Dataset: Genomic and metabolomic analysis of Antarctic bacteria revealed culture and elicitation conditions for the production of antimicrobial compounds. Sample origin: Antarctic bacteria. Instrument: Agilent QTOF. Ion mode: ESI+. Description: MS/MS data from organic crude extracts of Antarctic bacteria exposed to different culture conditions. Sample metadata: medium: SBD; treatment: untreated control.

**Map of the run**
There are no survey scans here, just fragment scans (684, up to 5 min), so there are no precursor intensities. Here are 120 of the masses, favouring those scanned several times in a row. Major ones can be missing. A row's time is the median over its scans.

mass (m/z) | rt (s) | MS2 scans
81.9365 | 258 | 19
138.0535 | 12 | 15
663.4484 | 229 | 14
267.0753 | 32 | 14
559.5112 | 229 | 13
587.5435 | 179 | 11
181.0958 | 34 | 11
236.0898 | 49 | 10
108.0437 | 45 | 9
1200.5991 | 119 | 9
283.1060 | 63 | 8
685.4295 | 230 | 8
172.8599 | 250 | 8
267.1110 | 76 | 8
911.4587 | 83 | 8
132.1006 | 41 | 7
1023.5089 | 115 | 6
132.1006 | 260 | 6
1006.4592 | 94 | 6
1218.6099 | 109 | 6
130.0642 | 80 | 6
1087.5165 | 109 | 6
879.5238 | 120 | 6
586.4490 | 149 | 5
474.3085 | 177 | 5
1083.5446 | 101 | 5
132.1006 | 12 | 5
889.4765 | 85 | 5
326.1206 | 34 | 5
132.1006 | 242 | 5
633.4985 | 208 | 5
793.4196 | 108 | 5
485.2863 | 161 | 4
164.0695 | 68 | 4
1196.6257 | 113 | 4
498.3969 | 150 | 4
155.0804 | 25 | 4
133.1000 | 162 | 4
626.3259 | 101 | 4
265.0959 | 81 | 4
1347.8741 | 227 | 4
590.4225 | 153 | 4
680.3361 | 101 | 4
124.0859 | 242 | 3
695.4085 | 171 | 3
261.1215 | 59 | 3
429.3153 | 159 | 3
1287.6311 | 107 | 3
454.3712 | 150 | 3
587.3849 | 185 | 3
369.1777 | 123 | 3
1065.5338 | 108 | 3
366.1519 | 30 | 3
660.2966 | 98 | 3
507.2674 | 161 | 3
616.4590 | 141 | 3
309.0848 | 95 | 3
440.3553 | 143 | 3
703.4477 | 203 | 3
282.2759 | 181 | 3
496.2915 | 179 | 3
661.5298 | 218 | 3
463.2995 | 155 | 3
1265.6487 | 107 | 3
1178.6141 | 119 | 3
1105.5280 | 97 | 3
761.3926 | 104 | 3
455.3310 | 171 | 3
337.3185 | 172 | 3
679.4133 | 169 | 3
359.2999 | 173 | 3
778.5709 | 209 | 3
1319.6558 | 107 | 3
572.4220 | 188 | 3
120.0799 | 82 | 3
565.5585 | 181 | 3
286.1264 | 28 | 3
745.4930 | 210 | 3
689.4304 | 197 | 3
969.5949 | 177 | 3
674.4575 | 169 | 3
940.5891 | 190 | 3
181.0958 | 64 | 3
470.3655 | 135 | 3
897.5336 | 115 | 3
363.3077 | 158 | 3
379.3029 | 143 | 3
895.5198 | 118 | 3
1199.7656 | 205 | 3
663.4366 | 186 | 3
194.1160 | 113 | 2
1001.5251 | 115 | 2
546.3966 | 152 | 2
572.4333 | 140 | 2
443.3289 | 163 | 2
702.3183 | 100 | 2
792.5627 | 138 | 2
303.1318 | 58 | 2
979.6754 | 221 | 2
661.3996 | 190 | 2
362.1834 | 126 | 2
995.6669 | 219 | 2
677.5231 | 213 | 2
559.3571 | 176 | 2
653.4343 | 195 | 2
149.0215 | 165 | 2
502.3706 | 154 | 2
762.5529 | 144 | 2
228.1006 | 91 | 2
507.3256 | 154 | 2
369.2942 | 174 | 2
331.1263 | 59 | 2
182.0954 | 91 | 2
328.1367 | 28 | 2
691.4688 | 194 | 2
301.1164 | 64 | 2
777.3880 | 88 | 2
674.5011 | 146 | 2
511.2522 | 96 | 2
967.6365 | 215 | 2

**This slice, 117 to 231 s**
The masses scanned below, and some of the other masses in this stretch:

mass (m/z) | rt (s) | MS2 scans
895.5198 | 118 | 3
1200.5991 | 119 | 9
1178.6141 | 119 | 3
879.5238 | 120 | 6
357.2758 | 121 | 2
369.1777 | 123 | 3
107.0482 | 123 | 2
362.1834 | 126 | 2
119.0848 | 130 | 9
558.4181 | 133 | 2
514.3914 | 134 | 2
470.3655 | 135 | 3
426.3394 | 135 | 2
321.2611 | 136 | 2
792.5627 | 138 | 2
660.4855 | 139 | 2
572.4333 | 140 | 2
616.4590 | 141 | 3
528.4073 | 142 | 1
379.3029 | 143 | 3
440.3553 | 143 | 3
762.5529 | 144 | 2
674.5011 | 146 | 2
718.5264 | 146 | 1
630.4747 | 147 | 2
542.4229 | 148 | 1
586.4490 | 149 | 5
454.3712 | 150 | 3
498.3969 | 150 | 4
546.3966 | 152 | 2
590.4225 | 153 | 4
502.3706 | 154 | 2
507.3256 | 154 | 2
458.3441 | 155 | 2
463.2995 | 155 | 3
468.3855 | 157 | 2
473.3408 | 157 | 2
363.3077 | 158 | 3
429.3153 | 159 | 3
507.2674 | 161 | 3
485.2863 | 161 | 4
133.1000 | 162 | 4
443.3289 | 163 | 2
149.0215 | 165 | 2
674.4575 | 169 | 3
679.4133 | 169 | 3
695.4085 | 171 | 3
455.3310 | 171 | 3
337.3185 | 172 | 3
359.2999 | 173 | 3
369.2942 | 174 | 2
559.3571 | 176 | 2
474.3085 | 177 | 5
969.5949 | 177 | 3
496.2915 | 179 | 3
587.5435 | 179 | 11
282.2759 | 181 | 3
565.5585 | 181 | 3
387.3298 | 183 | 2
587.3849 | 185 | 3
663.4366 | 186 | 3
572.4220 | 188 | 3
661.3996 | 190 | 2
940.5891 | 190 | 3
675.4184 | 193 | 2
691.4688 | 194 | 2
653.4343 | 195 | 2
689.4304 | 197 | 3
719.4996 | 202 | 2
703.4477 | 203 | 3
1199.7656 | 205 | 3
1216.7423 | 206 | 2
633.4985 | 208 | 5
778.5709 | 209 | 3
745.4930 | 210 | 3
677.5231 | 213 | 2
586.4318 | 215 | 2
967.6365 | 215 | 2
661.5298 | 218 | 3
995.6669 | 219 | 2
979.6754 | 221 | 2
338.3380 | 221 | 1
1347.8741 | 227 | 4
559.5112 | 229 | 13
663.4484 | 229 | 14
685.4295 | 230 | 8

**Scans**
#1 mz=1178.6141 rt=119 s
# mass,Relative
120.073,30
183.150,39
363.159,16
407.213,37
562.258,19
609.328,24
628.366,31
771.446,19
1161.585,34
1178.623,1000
Losses from the precursor: NH3 to 1161.585. No formula scored well. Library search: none.

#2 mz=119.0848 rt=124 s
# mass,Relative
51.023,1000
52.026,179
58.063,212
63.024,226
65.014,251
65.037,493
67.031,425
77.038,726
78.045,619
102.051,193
Composition C9H11+; not identified further.
Annotated peaks:
  51.023 = C4H3+
  63.024 = C5H3+
  65.037 = C5H5+
  77.038 = C6H5+

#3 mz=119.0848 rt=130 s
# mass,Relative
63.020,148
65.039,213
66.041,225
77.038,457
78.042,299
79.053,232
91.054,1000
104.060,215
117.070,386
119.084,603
Composition C9H11+; not identified further. Possibly formed in the source.
Annotated peaks:
  65.039 = C5H5+
  77.038 = C6H5+
  79.053 = C6H7+
  91.054 = C7H7+
  119.084 = C9H11+ (precursor)

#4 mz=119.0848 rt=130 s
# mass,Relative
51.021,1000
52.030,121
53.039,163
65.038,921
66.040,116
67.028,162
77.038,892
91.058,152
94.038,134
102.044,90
Composition C9H11+; not identified further.
Annotated peaks:
  51.021 = C4H3+
  53.039 = C4H5+
  65.038 = C5H5+
  77.038 = C6H5+

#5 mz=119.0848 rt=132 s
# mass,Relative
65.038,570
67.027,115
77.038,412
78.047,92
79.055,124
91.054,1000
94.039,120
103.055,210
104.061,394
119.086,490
Composition C9H11+; not identified further. Likely class: Benzene and substituted derivatives.
Annotated peaks:
  65.038 = C5H5+
  77.038 = C6H5+
  79.055 = C6H7+
  91.054 = C7H7+
  103.055 = C8H7+
  119.086 = C9H11+ (precursor)

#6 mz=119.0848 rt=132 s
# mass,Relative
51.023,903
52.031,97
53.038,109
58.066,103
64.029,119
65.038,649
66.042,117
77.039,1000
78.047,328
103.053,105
Composition C9H11+; not identified further.
Annotated peaks:
  51.023 = C4H3+
  53.038 = C4H5+
  65.038 = C5H5+
  77.039 = C6H5+
  103.053 = C8H7+

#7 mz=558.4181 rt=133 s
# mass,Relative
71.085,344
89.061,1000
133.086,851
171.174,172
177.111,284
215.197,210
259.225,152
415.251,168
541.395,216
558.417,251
Level 3: related to the [M+NH4]+ ion of Polidocanol, CCCCCCCCCCCCOCCOCCOCCOCCOCCOCCOCCOCCOCCO, with -C3H6 (-42.0470 Da). 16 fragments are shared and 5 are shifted. Likely C27H56O10, observed as [M+NH4]+. The link is tentative.
Annotated peaks:
  71.085 = C5H11+
  89.061 = C4H9O2+
  133.086 = C6H13O3+
  171.174 = C11H23O+
  177.111 = C8H17O4+
  259.225 = C15H31O3+
  415.251 = C18H39O10+
  541.395 = C27H57O10+
  558.417 = C27H60NO10+ (precursor)

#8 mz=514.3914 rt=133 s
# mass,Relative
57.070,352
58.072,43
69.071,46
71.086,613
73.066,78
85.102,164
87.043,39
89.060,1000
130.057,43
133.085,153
Ion C25H56NO9+, likely [M+NH4]+ of C25H52O9; structure open. Likely class: Organooxygen compounds.
Ranked candidates for C25H52O9 [M+NH4]+:
  CCCCCCCCCOCCOCCOCCOCCOCCOCCOCCOCCO 0.46
  CC(C)CCCCCCOCCOCCOCCOCCOCCOCCOCCOCCO (in silico) 0.03
  not listed 0.51
Annotated peaks:
  57.070 = C4H9+
  69.071 = C5H9+
  71.086 = C5H11+
  85.102 = C6H13+
  89.060 = C4H9O2+
  133.085 = C6H13O3+

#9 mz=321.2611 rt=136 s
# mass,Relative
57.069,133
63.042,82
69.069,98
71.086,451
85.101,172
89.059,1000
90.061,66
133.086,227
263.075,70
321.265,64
Ion C17H37O5+, likely [M+H]+ of C17H36O5; structure open. Likely class: Organooxygen compounds.
Annotated peaks:
  57.069 = C4H9+
  63.042 = C2H7O2+
  69.069 = C5H9+
  71.086 = C5H11+
  85.101 = C6H13+
  321.265 = C17H37O5+ (precursor)

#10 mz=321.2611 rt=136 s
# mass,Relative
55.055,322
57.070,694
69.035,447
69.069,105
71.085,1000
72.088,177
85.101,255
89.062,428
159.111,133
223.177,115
Ion C17H37O5+, likely [M+H]+ of C17H36O5; structure open. Likely class: Organooxygen compounds.
Ranked candidates for C17H36O5 [M+H]+:
  2-[2-[2-(2-nonoxyethoxy)ethoxy]ethoxy]ethanol, CCCCCCCCCOCCOCCOCCOCCO 0.36
  2-[2-[2-[2-(6-methyloctoxy)ethoxy]ethoxy]ethoxy]ethanol, CCC(C)CCCCCOCCOCCOCCOCCO 0.13
  not listed 0.51
Annotated peaks:
  55.055 = C4H7+
  57.070 = C4H9+
  69.035 = C4H5O+
  69.069 = C5H9+
  71.085 = C5H11+
  85.101 = C6H13+

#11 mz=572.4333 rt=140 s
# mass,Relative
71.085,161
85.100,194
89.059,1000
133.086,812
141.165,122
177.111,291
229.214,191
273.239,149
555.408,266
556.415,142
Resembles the [M+NH4]+ spectrum of Polidocanol (CCCCCCCCCCCCOCCOCCOCCOCCOCCOCCOCCOCCOCCO, m/z 600.4681); the precursor differs by -C2H4. 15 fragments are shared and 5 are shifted. Ion C28H62NO10+, neutral C28H58O10. Treat the relationship as a lead only.
Annotated peaks:
  71.085 = C5H11+
  85.100 = C6H13+
  89.059 = C4H9O2+
  133.086 = C6H13O3+
  141.165 = C10H21+
  177.111 = C8H17O4+
  229.214 = C14H29O2+
  273.239 = C16H33O3+
  555.408 = C28H59O10+

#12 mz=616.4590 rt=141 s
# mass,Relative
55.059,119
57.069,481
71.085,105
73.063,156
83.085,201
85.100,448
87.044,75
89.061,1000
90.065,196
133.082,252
Ion C30H66NO11+, likely [M+NH4]+ of C30H62O11; structure open. Likely class: Organooxygen compounds.
Ranked candidates for C30H62O11 [M+NH4]+:
  CCCCCCCCCCOCCOCCOCCOCCOCCOCCOCCOCCOCCOCCO 0.46
  not listed 0.54
Annotated peaks:
  57.069 = C4H9+
  71.085 = C5H11+
  73.063 = C4H9O+
  83.085 = C6H11+
  85.100 = C6H13+
  87.044 = C4H7O2+
  89.061 = C4H9O2+

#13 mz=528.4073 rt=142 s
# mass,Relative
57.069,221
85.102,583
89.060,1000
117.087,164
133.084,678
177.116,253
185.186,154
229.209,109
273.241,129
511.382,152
Composition C26H58NO9+; not identified further. Likely class: Organooxygen compounds.
Annotated peaks:
  57.069 = C4H9+
  85.102 = C6H13+
  89.060 = C4H9O2+
  133.084 = C6H13O3+
  273.241 = C16H33O3+
  511.382 = C26H55O9+

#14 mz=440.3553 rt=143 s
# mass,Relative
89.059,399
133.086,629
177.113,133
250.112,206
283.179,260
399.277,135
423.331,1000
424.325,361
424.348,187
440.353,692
Composition C22H50NO7+; not identified further. Likely class: Organooxygen compounds.
Annotated peaks:
  89.059 = C4H9O2+
  133.086 = C6H13O3+
  177.113 = C8H17O4+
  423.331 = C22H47O7+
  424.325 = C21H46NO7+
  440.353 = C22H50NO7+ (precursor)

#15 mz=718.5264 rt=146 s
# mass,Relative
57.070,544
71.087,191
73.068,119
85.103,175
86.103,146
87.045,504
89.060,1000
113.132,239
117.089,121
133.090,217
Ion C35H76NO13+, likely [M+NH4]+ of C35H72O13; structure open. Likely class: Organooxygen compounds.
Ranked candidates for C35H72O13 [M+NH4]+:
  CCCCCCCCCCCOCCOCCOCCOCCOCCOCCOCCOCCOCCOCCOCCOCCO 0.48
  not listed 0.52
Annotated peaks:
  57.070 = C4H9+
  71.087 = C5H11+
  87.045 = C4H7O2+
  89.060 = C4H9O2+
  113.132 = C8H17+
  117.089 = C6H13O2+

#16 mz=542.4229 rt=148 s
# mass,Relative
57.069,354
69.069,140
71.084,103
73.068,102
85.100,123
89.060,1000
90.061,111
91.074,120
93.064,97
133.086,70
Ion C27H60NO9+, likely [M+NH4]+ of C27H56O9; structure open. Likely class: Organooxygen compounds.
Ranked candidates for C27H56O9 [M+NH4]+:
  CCCCCCCCCCCOCCOCCOCCOCCOCCOCCOCCOCCO 0.50
  not listed 0.50
Annotated peaks:
  57.069 = C4H9+
  69.069 = C5H9+
  71.084 = C5H11+
  85.100 = C6H13+
  89.060 = C4H9O2+
  91.074 = C4H11O2+
  133.086 = C6H13O3+

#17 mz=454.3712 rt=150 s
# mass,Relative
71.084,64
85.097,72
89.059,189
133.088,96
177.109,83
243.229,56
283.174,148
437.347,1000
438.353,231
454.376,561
Ion C23H52NO7+, likely [M+NH4]+ of C23H48O7; structure open. Likely class: Organooxygen compounds.
Ranked candidates for C23H48O7 [M+NH4]+:
  CCCCCCCCCCCOCCOCCOCCOCCOCCOCCO 0.50
  not listed 0.50
Annotated peaks:
  71.084 = C5H11+
  89.059 = C4H9O2+
  243.229 = C15H31O2+
  283.174 = C12H27O7+
  437.347 = C23H49O7+
  454.376 = C23H52NO7+ (precursor)

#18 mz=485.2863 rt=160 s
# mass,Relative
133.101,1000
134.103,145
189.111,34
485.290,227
C29H40O6, [M+H]+: CCCc1ccc(C2OC(C(O)CO)C3OC(c4ccc(CCC)cc4)OC(CCC)C3O2)cc1 or an isomer (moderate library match). Class: Benzenoids > Benzene and substituted derivatives.
Annotated peaks:
  133.101 = C10H13+
  485.290 = C29H41O6+ (precursor)

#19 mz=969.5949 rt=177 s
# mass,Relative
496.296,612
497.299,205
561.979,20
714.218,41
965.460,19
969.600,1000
Ion C56H88N2NaO6P2+, likely [2M+Na]+ of C28H44NO3P; structure open. Another ion of the same compound would help confirm this.

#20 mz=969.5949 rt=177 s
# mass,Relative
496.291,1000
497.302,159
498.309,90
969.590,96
Best ion formula, uncertain: C56H88N2NaO6P2+. Another ion of the same compound would help confirm this.

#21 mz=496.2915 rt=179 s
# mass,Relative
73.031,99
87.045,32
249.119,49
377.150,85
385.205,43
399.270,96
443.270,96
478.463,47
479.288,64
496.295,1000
Comes out with scan 19, and the two masses fit one molecule, C28H44NO3P, as [2M+Na]+ there and [M+Na]+ here. That would make the ion C28H44NNaO3P+.

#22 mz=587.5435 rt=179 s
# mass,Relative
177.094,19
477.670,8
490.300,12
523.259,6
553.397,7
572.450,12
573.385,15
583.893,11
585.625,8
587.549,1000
Best ion formula, uncertain: C36H72N2NaO2+. Another ion of the same compound would help confirm this.

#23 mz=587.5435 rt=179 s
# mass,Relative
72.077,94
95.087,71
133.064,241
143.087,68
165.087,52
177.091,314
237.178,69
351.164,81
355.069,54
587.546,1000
Best ion formula, uncertain: C36H72N2NaO2+. Another ion of the same compound would help confirm this.

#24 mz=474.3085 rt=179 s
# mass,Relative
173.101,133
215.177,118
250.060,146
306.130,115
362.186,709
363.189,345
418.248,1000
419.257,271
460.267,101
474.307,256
Appears at about the same time as scan 19, and together they fit one molecule, C28H44NO3P, as [2M+Na]+ there and [M+H]+ here. That would make the ion C28H45NO3P+.
Ranked candidates for C28H44NO3P [M+H]+:
  CC(C)(C)c1ccc(OP(N)(=O)Oc2ccc(C(C)(C)C)cc2C(C)(C)C)c(C(C)(C)C)c1 (in silico) 0.13
  not listed 0.87
Annotated peaks:
  215.177 = C16H23+
  250.060 = C12H13NO3P+
  362.186 = C20H29NO3P+
  418.248 = C24H37NO3P+
  474.307 = C28H45NO3P+ (precursor)

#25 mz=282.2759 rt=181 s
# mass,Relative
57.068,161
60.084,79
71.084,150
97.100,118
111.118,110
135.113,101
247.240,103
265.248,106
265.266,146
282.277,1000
Best ion formula, uncertain: C18H36NO+.

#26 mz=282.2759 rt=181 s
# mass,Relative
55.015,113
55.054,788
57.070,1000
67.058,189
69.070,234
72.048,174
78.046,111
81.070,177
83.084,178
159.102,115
Composition C18H36NO+; not identified further. A better scan would help confirm this.
Annotated peaks:
  55.054 = C4H7+
  57.070 = C4H9+
  69.070 = C5H9+
  81.070 = C6H9+
  83.084 = C6H11+

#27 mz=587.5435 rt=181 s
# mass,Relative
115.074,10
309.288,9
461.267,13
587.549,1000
Best ion formula, uncertain: C36H72N2NaO2+. Another ion of the same compound would help confirm this.
Annotated peaks:
  115.074 = C6H11O2+
  587.549 = C36H72N2NaO2+ (precursor)

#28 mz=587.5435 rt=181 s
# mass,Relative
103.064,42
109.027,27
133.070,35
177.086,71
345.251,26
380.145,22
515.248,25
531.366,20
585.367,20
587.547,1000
Best ion formula, uncertain: C36H72N2NaO2+. Another ion of the same compound would help confirm this.

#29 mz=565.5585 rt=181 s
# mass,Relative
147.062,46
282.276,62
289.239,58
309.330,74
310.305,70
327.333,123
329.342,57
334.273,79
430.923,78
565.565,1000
Composition C36H73N2O2+; not identified further. A better scan would help confirm this.

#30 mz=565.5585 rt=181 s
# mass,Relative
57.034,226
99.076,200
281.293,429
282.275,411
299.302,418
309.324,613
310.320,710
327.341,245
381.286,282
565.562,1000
Composition C36H73N2O2+; not identified further. A better scan would help confirm this.

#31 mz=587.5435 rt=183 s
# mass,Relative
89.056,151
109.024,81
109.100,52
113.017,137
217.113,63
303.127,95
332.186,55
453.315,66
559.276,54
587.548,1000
Best ion formula, uncertain: C36H72N2NaO2+. Another ion of the same compound would help confirm this.

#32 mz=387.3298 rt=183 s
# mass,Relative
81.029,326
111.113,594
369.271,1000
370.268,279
Composition C23H44N2NaO+; not identified further. Another ion of the same compound would help confirm this.

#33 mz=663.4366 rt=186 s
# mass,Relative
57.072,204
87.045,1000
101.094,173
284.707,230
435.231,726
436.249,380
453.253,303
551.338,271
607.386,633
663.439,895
Fragments with one fitting formula: 87.045 C4H7O2+. No formula scored well. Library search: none.

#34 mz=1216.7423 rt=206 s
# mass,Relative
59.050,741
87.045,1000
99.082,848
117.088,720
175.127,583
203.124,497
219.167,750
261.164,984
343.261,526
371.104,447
Fragments with one fitting formula: 87.045 C4H7O2+, 59.050 C3H7O+. No formula scored well. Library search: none.

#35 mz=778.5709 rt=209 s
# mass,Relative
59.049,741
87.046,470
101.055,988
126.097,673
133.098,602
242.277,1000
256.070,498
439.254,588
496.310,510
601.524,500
Fragments with one fitting formula: 59.049 C3H7O+. No formula scored well. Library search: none.

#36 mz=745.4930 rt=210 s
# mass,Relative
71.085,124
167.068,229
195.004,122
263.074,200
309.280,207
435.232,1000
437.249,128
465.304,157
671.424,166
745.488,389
Fragments with one fitting formula: 71.085 C5H11+. No formula scored well. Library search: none.

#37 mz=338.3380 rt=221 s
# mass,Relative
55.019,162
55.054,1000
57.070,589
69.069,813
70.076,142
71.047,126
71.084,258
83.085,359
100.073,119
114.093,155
Composition C22H44NO+; not identified further. Likely class: Fatty Acyls.
Annotated peaks:
  55.054 = C4H7+
  57.070 = C4H9+
  69.069 = C5H9+
  71.084 = C5H11+
  83.085 = C6H11+

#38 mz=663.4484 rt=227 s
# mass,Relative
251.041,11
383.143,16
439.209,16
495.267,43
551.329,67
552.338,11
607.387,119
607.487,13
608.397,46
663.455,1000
[M+H]+ of C42H63O4P. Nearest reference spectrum Tris(2,4-di-tert-butylphenyl)phosphate, CC(C)(C)c1ccc(OP(=O)(Oc2ccc(C(C)(C)C)cc2C(C)(C)C)Oc2ccc(C(C)(C)C)cc2C(C)(C)C)c(C(C)(C)C)c1; the fit is partial, so an isomer is as likely.
Annotated peaks:
  383.143 = C22H24O4P+
  495.267 = C30H40O4P+
  551.329 = C34H48O4P+
  607.387 = C38H56O4P+
  663.455 = C42H64O4P+ (precursor)

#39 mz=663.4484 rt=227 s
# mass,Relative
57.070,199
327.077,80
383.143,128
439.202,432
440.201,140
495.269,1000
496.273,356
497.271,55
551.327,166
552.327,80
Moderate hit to Tris(2,4-di-tert-butylphenyl)phosphate, CC(C)(C)c1ccc(OP(=O)(Oc2ccc(C(C)(C)C)cc2C(C)(C)C)Oc2ccc(C(C)(C)C)cc2C(C)(C)C)c(C(C)(C)C)c1; C42H63O4P as [M+H]+. The formula is firmer than the structure.
Annotated peaks:
  383.143 = C22H24O4P+
  439.202 = C26H32O4P+
  495.269 = C30H40O4P+
  551.327 = C34H48O4P+

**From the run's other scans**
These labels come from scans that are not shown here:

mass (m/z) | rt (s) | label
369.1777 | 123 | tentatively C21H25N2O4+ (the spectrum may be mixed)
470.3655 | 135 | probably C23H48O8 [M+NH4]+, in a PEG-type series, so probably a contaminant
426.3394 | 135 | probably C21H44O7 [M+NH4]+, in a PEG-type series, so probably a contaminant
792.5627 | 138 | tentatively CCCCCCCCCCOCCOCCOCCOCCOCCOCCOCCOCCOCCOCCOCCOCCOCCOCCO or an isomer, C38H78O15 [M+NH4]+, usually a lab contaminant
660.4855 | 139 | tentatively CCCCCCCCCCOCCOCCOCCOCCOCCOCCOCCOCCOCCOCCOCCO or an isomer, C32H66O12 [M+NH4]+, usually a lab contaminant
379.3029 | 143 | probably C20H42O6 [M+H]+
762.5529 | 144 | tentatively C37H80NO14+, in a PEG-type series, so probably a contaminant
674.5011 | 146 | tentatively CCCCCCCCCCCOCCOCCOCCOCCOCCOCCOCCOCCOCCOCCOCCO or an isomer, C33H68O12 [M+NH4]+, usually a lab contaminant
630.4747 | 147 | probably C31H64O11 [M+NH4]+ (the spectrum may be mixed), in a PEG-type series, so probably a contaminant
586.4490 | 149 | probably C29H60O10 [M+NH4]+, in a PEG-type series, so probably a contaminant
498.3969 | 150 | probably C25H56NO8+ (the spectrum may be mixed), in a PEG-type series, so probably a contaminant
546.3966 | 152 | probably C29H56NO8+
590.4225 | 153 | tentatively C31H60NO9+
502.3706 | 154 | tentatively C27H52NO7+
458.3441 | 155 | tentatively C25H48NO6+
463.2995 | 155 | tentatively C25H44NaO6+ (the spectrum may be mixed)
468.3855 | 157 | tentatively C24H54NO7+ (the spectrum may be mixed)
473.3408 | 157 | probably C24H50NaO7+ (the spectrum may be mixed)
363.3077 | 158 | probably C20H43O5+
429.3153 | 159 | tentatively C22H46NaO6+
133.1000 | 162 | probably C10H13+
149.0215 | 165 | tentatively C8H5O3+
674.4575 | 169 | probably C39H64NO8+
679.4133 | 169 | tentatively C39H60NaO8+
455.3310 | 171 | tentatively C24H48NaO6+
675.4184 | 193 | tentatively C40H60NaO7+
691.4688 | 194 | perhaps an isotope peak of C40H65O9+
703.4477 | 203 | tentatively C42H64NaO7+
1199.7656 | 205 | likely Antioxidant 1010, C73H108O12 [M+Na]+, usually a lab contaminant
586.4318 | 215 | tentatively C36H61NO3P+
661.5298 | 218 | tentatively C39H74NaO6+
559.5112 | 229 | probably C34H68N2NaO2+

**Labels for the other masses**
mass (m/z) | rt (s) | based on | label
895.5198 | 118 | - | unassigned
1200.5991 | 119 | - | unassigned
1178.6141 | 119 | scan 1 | unassigned
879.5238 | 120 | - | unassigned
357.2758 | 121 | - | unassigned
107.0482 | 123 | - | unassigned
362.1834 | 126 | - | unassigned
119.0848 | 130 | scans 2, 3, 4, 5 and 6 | C9H11+
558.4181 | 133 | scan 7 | probably C27H56O10 [M+NH4]+, in a PEG-type series, so probably a contaminant
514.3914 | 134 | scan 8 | probably C25H52O9 [M+NH4]+, in a PEG-type series, so probably a contaminant
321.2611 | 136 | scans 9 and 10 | probably C17H36O5 [M+H]+
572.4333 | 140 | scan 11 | probably C28H58O10 [M+NH4]+, in a PEG-type series, so probably a contaminant
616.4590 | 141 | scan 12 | probably C30H62O11 [M+NH4]+, in a PEG-type series, so probably a contaminant
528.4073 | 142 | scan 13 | C26H58NO9+, in a PEG-type series, so probably a contaminant
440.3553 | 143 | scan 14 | C22H50NO7+, in a PEG-type series, so probably a contaminant
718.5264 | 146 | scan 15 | probably C35H72O13 [M+NH4]+, in a PEG-type series, so probably a contaminant
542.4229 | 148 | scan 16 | probably C27H56O9 [M+NH4]+, in a PEG-type series, so probably a contaminant
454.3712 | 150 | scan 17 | probably C23H48O7 [M+NH4]+, in a PEG-type series, so probably a contaminant
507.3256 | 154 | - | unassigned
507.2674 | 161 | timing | probably [M+Na]+ of the molecule that gives 485.2863 (C29H40O6)
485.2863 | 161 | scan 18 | tentatively CCCc1ccc(C2OC(C(O)CO)C3OC(c4ccc(CCC)cc4)OC(CCC)C3O2)cc1 or an isomer, C29H40O6 [M+H]+
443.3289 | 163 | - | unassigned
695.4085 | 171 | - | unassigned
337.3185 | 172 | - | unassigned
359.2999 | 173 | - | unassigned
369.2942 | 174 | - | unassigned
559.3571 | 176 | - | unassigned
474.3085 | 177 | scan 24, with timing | probably [M+H]+ of the molecule that gives 969.5949 (C28H44NO3P)
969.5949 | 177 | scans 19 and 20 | probably C28H44NO3P [2M+Na]+
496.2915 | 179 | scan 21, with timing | probably [M+Na]+ of the molecule that gives 969.5949 (C28H44NO3P)
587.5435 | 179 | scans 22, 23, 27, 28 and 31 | tentatively C36H72N2NaO2+
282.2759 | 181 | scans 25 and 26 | tentatively C18H36NO+
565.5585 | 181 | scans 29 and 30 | probably C36H73N2O2+
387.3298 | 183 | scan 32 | probably C23H44N2NaO+
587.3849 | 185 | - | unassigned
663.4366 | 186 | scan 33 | unassigned
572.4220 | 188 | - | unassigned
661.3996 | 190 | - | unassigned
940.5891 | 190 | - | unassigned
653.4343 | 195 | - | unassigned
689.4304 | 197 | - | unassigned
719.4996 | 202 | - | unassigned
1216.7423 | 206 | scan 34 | unassigned
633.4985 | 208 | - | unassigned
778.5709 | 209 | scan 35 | unassigned
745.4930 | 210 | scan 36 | unassigned
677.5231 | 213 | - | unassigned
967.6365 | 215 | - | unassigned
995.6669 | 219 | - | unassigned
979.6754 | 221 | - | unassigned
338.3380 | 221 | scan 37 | C22H44NO+
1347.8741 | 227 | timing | probably [2M+Na]+ of the molecule that gives 663.4484 (tentatively Tris(2,4-di-tert-butylphenyl)phosphate or an isomer), usually a lab contaminant
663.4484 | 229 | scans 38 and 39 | tentatively Tris(2,4-di-tert-butylphenyl)phosphate or an isomer, C42H63O4P [M+H]+, usually a lab contaminant
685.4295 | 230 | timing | probably [M+Na]+ of the molecule that gives 663.4484 (tentatively Tris(2,4-di-tert-butylphenyl)phosphate or an isomer), usually a lab contaminant

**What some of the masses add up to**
- At 161 s, 2 masses probably come from one molecule, tentatively CCCc1ccc(C2OC(C(O)CO)C3OC(c4ccc(CCC)cc4)OC(CCC)C3O2)cc1 or an isomer (C29H40O6): 485.2863 [M+H]+ and 507.2674 [M+Na]+.
- At 177 s, 3 masses probably come from one molecule, C28H44NO3P: 969.5949 [2M+Na]+, 474.3085 [M+H]+ and 496.2915 [M+Na]+.
- At 229 s, 3 masses probably come from one molecule, tentatively Tris(2,4-di-tert-butylphenyl)phosphate or an isomer (C42H63O4P), usually a lab contaminant: 663.4484 [M+H]+, 685.4295 [M+Na]+ and 1347.8741 [2M+Na]+.